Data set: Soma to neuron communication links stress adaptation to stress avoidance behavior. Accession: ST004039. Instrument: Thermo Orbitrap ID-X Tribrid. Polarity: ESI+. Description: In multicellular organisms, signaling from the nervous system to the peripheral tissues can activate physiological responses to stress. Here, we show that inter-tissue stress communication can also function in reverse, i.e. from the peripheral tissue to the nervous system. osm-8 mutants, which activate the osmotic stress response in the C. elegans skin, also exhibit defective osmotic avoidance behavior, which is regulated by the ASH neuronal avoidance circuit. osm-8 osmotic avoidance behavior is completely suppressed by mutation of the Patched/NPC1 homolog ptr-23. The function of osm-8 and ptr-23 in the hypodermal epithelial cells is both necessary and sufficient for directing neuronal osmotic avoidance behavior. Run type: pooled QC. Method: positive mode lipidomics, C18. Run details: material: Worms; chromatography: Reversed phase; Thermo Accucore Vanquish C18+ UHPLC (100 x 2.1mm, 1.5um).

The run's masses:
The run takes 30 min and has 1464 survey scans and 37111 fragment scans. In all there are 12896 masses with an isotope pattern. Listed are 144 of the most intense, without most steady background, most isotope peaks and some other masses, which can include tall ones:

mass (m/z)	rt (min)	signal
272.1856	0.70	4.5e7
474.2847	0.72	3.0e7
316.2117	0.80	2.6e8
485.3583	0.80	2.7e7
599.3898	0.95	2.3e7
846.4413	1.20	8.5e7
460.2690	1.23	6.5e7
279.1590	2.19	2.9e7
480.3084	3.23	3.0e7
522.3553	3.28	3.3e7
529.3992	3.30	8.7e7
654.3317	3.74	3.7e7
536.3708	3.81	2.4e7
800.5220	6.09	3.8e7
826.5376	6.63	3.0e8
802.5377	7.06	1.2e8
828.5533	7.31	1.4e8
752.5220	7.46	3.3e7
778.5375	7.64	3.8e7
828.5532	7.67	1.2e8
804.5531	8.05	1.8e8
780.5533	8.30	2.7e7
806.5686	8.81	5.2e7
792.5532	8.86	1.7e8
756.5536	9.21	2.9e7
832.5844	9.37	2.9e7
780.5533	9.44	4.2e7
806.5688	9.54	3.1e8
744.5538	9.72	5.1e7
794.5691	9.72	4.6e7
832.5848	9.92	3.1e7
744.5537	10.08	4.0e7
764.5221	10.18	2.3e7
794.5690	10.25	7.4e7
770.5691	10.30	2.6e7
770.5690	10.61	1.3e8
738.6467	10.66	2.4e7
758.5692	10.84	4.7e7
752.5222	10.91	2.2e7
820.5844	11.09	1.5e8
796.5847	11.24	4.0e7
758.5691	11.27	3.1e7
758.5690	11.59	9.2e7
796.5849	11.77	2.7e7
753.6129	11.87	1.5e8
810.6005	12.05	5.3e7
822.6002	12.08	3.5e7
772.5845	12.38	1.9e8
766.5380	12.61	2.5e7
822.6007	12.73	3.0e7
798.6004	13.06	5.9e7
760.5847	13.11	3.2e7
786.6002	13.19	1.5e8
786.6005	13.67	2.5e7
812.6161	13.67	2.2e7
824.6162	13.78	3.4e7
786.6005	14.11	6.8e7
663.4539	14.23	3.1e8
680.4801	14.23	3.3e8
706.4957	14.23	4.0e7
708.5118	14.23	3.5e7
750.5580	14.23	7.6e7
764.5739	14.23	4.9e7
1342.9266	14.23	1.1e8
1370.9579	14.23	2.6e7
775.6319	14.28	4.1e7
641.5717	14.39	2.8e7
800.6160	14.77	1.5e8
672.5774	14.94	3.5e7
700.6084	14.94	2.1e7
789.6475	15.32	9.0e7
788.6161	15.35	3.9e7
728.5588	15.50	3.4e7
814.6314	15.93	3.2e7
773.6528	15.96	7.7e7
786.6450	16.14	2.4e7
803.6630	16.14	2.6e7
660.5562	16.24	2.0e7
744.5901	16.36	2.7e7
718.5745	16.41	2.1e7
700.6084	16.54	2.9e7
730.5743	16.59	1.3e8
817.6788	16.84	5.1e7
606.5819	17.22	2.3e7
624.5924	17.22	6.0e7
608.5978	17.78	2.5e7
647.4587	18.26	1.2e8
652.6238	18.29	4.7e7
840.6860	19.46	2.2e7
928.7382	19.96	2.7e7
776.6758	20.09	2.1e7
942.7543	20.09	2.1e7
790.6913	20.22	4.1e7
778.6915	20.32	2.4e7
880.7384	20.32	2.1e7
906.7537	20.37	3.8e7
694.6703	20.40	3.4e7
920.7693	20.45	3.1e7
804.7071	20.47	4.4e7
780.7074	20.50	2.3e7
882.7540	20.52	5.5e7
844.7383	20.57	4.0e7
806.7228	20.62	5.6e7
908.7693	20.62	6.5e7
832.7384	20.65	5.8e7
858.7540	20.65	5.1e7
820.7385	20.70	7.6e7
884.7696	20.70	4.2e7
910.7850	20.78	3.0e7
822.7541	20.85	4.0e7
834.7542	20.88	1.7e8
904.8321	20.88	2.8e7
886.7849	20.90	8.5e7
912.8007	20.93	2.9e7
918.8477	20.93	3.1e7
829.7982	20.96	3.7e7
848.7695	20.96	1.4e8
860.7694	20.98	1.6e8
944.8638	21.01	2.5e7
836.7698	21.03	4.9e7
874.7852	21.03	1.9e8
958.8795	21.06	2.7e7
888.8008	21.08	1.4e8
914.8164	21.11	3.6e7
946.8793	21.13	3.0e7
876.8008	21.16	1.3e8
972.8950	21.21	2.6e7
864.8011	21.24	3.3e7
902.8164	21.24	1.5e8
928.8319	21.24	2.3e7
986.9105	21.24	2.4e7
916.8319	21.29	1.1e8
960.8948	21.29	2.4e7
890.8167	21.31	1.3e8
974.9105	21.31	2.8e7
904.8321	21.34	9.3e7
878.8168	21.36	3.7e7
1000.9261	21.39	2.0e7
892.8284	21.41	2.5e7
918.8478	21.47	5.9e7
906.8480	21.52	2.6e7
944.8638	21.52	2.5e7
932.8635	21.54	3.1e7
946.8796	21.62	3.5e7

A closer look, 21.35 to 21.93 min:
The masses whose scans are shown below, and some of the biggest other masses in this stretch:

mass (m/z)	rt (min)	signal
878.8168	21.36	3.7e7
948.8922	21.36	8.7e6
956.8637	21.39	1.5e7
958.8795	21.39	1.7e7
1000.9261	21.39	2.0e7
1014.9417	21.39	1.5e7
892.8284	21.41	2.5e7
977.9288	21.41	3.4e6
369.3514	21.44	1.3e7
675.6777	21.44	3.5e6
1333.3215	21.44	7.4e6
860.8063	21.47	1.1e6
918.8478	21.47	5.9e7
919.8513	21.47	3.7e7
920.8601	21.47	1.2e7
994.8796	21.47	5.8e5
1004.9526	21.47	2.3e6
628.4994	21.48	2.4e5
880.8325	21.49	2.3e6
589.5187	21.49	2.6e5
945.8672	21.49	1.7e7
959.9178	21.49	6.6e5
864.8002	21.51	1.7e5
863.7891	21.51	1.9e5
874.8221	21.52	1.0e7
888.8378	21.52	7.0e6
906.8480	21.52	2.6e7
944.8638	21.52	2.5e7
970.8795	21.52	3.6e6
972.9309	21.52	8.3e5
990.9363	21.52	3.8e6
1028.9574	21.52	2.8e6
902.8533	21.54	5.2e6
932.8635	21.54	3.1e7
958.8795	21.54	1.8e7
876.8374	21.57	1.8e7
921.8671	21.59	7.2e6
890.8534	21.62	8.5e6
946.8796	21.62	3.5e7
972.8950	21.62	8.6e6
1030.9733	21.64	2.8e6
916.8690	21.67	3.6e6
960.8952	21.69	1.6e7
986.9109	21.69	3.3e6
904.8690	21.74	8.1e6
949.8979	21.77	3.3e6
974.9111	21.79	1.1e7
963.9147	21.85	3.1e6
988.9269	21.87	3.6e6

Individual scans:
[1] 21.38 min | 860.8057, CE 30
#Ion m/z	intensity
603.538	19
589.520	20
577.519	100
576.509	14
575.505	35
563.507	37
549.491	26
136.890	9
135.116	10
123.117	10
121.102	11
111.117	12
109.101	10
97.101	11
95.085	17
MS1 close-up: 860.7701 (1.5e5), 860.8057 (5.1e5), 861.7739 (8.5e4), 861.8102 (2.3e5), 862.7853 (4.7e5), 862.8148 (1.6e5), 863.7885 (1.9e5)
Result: Ion formula probably C55H106NO5+.
Peaks: m/z 95.085 C7H11+; m/z 97.101 C7H13+; m/z 109.101 C8H13+; m/z 111.117 C8H15+; m/z 121.102 C9H13+; m/z 123.117 C9H15+; m/z 135.116 C10H15+; m/z 577.519 C37H69O4+

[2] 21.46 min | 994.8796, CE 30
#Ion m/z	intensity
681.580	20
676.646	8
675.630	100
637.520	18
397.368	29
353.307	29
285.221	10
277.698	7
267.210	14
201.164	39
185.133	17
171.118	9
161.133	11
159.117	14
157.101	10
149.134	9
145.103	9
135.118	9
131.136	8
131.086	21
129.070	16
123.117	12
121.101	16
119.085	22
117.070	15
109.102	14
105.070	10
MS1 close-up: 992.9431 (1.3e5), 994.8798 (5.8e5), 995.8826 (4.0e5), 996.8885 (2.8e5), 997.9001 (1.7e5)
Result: The ion is C64H116NO6+. Estimated probability 1.00.
Peaks: m/z 105.070 C8H9+; m/z 109.102 C8H13+; m/z 117.070 C9H9+; m/z 119.085 C9H11+; m/z 121.101 C9H13+; m/z 123.117 C9H15+; m/z 129.070 C10H9+; m/z 131.086 C10H11+; m/z 135.118 C10H15+; m/z 157.101 C12H13+; m/z 159.117 C12H15+; m/z 161.133 C12H17+; m/z 185.133 C14H17+; m/z 201.164 C15H21+; m/z 267.210 C20H27+; m/z 285.221 C20H29O+; m/z 353.307 C25H39N+•; m/z 675.630 C47H81NO+•; m/z 681.580 C45H77O4+

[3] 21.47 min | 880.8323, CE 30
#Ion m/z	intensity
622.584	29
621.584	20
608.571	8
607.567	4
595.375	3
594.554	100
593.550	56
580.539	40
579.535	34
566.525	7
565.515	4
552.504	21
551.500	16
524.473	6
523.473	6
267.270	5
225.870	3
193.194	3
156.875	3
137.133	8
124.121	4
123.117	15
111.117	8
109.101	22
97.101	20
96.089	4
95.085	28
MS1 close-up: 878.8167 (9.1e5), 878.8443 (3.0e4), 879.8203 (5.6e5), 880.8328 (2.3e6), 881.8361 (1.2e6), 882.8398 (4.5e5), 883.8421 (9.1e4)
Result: Level 3: TG 52:0 | C55H106O6 | [M+NH4]+.
Peaks: m/z 95.085 C7H11+; m/z 97.101 C7H13+; m/z 109.101 C8H13+; m/z 111.117 C8H15+; m/z 123.117 C9H15+; m/z 137.133 C10H17+; m/z 579.535 C37H71O4+; m/z 593.550 C38H73O4+

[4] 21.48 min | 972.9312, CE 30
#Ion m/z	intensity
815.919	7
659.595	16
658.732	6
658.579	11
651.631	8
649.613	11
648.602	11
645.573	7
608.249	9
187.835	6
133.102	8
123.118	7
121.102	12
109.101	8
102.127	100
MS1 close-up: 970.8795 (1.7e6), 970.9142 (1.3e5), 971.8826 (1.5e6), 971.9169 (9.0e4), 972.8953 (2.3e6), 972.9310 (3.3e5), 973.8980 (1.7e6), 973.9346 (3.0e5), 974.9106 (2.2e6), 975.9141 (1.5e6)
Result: Low-mass fragments fit 109.101 C8H13+, 102.127 C6H16N+. No confident formula. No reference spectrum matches. The spectrum may be mixed.

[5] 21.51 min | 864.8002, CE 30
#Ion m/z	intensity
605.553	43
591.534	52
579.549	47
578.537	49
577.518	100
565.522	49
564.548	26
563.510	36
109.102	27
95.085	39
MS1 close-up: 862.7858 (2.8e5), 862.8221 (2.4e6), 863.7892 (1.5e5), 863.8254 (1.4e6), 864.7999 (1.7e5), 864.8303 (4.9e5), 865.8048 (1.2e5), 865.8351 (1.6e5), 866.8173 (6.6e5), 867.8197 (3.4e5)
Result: C54H106NO6+; most likely C54H102O6 as [M+NH4]+. No structure assigned. Estimated probability 0.90. Likely class: Glycerolipids.
Peaks: m/z 95.085 C7H11+; m/z 109.102 C8H13+; m/z 577.518 C37H69O4+; m/z 591.534 C38H71O4+

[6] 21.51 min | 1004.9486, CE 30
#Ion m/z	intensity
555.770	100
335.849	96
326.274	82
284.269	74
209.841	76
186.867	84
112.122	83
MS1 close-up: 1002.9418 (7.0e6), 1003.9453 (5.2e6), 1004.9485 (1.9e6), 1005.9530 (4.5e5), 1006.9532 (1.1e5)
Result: Ion formula probably C64H124NO6+. The selected precursor is its M+2 isotope peak.

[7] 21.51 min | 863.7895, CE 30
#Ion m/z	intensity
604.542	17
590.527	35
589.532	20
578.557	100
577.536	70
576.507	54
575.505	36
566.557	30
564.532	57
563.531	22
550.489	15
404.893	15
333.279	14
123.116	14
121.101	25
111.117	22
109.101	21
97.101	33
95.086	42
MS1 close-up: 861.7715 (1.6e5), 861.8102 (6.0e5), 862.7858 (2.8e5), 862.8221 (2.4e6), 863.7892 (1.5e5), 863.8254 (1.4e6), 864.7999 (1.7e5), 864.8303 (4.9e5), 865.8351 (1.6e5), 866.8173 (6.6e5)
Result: Ion formula probably C54H104NO6+. The selected precursor is its M+1 isotope peak. The spectrum may be mixed.

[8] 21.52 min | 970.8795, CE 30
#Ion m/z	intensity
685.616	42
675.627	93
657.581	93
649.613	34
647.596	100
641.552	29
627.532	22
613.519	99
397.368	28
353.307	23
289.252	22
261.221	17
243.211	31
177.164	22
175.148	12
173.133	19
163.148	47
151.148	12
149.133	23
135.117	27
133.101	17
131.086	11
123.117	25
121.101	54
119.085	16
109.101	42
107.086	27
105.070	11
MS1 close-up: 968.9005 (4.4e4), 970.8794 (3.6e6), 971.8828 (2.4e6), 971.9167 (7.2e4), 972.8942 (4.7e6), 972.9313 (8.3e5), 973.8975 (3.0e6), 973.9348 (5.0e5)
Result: The ion is C62H116NO6+. Estimated probability 0.99. Likely class: Glycerolipids.
Peaks: m/z 105.070 C8H9+; m/z 107.086 C8H11+; m/z 109.101 C8H13+; m/z 119.085 C9H11+; m/z 121.101 C9H13+; m/z 123.117 C9H15+; m/z 131.086 C10H11+; m/z 133.101 C10H13+; m/z 135.117 C10H15+; m/z 149.133 C11H17+; m/z 151.148 C11H19+; m/z 163.148 C12H19+; m/z 173.133 C13H17+; m/z 175.148 C13H19+; m/z 177.164 C13H21+; m/z 243.211 C18H27+; m/z 261.221 C18H29O+; m/z 289.252 C20H33O+; m/z 353.307 C25H39N+•; m/z 613.519 C40H69O4+; m/z 627.532 C41H71O4+; m/z 647.596 C42H79O4+; m/z 649.613 C42H81O4+; m/z 657.581 C43H77O4+; m/z 675.627 C44H83O4+

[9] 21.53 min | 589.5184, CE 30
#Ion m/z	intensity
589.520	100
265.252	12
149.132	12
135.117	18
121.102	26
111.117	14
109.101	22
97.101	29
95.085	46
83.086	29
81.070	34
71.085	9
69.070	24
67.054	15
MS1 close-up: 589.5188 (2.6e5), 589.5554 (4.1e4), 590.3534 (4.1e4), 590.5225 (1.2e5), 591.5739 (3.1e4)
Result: The ion is C38H69O4+. Estimated probability 0.99.
Peaks: m/z 67.054 C5H7+; m/z 69.070 C5H9+; m/z 71.085 C5H11+; m/z 81.070 C6H9+; m/z 83.086 C6H11+; m/z 95.085 C7H11+; m/z 97.101 C7H13+; m/z 109.101 C8H13+; m/z 111.117 C8H15+; m/z 121.102 C9H13+; m/z 135.117 C10H15+; m/z 149.132 C11H17+; m/z 265.252 C18H33O+; m/z 589.520 C38H69O4+ precursor

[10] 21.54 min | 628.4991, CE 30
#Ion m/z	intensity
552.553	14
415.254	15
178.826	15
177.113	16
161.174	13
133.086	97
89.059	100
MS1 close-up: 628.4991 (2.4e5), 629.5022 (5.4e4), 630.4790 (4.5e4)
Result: Tentatively CCCCCCCCCCCCCCOCCOCCOCCOCCOCCOCCOCCOCCOCCO or a related isomer (C32H66O10, [M+NH4]+). Estimated probability 0.65.
Peaks: m/z 89.059 C4H9O2+; m/z 133.086 C6H13O3+

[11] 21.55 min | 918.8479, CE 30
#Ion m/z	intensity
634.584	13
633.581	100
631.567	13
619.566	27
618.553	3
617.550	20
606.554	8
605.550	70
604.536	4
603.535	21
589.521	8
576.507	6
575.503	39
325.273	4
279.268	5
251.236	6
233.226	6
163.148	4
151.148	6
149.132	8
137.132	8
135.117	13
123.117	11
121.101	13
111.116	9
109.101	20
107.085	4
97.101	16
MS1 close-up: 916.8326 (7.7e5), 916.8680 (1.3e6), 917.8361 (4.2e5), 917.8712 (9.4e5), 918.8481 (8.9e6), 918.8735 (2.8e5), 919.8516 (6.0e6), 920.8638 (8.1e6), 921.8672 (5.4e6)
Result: Lipid: TG 55:2 (C58H108O6, [M+NH4]+).
Peaks: m/z 97.101 C7H13+; m/z 109.101 C8H13+; m/z 111.116 C8H15+; m/z 121.101 C9H13+; m/z 123.117 C9H15+; m/z 135.117 C10H15+; m/z 137.132 C10H17+; m/z 149.132 C11H17+; m/z 151.148 C11H19+; m/z 233.226 C17H29+; m/z 251.236 C17H31O+; m/z 279.268 C19H35O+; m/z 575.503 C37H67O4+; m/z 603.535 C39H71O4+; m/z 605.550 C39H73O4+; m/z 617.550 C40H73O4+; m/z 619.566 C40H75O4+; m/z 633.581 C41H77O4+

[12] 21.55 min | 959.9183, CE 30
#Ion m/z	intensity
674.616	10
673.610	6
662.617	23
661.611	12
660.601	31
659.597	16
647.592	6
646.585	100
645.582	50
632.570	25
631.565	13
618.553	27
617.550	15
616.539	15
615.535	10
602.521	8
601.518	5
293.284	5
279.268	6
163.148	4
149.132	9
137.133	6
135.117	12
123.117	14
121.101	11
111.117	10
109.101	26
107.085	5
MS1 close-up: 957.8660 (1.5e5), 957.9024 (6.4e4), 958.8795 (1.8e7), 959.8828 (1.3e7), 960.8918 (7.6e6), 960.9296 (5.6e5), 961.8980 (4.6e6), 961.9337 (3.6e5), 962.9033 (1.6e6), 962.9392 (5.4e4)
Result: Low-mass fragments fit 149.132 C11H17+, 137.133 C10H17+, 135.117 C10H15+, 123.117 C9H15+, 121.101 C9H13+, 111.117 C8H15+, 109.101 C8H13+, 107.085 C8H11+. No confident formula. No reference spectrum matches. The spectrum may be mixed.

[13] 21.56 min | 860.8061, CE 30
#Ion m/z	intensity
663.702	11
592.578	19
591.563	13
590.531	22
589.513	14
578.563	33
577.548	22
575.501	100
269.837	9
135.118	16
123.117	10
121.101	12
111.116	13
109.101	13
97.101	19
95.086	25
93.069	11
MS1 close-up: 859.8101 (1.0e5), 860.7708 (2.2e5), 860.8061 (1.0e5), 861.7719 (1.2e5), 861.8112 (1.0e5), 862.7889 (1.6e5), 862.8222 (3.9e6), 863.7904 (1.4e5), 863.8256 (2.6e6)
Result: C55H106NO5+; most likely C55H102O5 as [M+NH4]+. No structure assigned. Estimated probability 0.73. The spectrum may be mixed.
Peaks: m/z 93.069 C7H9+; m/z 95.086 C7H11+; m/z 97.101 C7H13+; m/z 109.101 C8H13+; m/z 111.116 C8H15+; m/z 121.101 C9H13+; m/z 123.117 C9H15+; m/z 135.118 C10H15+; m/z 575.501 C37H67O4+; m/z 663.702 C45H91O2+

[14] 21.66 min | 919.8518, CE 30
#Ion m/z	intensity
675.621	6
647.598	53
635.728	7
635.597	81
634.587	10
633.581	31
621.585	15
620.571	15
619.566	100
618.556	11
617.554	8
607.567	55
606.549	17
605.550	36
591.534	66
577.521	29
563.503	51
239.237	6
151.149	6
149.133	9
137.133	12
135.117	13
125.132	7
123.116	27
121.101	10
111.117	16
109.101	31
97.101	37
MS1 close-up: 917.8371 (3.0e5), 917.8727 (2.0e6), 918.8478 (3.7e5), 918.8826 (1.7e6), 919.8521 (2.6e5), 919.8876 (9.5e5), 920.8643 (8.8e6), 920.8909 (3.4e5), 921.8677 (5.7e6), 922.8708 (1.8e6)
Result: Ion formula probably C58H112NO6+. The spectrum may be mixed.

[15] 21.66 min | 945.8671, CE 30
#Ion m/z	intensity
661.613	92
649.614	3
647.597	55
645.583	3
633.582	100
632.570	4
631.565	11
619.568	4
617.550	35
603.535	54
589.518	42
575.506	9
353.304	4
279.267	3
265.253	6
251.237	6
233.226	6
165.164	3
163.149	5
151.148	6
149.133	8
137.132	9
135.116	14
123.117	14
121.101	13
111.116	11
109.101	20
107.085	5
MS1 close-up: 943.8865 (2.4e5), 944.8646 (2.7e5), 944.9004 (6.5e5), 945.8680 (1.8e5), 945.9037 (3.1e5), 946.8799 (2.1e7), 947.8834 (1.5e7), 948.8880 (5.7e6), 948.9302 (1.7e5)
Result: Ion formula probably C60H114NO6+. The spectrum may be mixed.

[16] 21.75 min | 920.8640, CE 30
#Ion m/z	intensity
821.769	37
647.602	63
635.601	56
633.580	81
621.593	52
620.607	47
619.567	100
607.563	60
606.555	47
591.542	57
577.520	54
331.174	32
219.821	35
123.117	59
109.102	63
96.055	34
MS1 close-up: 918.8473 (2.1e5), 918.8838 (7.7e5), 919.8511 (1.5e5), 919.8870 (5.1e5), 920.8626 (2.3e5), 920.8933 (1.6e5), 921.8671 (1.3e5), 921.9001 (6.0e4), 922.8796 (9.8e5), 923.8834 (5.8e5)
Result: triacylglycerol; TG 55:1; C58H110O6; [M+NH4]+.
Peaks: m/z 109.102 C8H13+; m/z 123.117 C9H15+; m/z 619.567 C40H75O4+; m/z 633.580 C41H77O4+

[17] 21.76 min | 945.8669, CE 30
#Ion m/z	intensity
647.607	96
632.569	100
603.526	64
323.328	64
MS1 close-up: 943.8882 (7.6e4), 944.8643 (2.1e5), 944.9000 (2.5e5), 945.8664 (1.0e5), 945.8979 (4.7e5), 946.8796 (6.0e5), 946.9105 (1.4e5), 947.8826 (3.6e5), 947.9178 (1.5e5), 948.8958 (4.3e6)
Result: The ion is C60H114NO6+. The selected precursor is its M+1 isotope peak. The spectrum may be mixed.

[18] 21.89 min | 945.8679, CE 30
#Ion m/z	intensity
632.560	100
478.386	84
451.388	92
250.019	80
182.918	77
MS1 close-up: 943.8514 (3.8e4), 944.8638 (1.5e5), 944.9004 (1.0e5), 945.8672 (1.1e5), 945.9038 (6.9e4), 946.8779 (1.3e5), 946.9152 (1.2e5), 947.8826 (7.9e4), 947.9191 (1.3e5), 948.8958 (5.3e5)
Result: Ion formula probably C60H114NO6+. The selected precursor is its M+1 isotope peak.

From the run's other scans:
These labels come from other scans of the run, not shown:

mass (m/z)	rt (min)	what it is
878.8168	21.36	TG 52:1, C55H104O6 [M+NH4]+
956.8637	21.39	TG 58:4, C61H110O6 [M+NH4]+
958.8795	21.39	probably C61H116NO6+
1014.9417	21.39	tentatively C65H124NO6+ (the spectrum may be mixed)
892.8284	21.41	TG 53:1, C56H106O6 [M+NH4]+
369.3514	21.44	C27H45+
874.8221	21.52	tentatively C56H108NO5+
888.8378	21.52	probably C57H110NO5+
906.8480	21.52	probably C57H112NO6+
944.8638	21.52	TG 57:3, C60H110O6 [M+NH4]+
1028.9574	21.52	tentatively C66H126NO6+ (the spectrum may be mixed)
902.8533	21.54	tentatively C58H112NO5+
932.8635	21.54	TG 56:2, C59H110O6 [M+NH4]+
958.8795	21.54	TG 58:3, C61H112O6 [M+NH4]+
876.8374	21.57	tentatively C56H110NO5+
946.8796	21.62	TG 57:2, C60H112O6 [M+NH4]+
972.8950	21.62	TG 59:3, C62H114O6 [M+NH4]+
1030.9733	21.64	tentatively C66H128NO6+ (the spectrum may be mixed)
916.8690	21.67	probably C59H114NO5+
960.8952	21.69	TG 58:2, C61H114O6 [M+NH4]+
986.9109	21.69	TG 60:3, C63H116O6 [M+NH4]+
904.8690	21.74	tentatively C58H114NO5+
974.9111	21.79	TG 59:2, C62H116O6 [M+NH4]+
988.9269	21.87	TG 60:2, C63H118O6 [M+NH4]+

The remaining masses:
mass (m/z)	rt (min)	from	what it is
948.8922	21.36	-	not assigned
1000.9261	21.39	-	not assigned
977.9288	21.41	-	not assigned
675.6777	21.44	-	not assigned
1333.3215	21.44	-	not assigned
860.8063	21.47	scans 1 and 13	probably C55H102O5 [M+NH4]+ (the spectrum may be mixed)
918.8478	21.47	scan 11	TG 55:2, C58H108O6 [M+NH4]+
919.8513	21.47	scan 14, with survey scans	probably an isotope peak of 918.8478
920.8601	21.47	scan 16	TG 55:1, C58H110O6 [M+NH4]+
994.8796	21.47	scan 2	C64H116NO6+
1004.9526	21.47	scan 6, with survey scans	probably an isotope peak of 1003.9452
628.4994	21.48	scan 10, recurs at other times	tentatively CCCCCCCCCCCCCCOCCOCCOCCOCCOCCOCCOCCOCCOCCO or an isomer, C32H66O10 [M+NH4]+, usually a lab contaminant (perhaps background, or a peak's tail)
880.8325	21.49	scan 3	TG 52:0, C55H106O6 [M+NH4]+
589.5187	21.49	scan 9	C38H69O4+
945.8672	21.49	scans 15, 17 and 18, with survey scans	probably an isotope peak of 944.8638
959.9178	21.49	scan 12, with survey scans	probably an isotope peak of 958.9148
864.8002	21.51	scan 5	probably C54H102O6 [M+NH4]+
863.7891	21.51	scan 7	perhaps an isotope peak of C54H104NO6+
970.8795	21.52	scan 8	C62H116NO6+
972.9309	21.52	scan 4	not assigned
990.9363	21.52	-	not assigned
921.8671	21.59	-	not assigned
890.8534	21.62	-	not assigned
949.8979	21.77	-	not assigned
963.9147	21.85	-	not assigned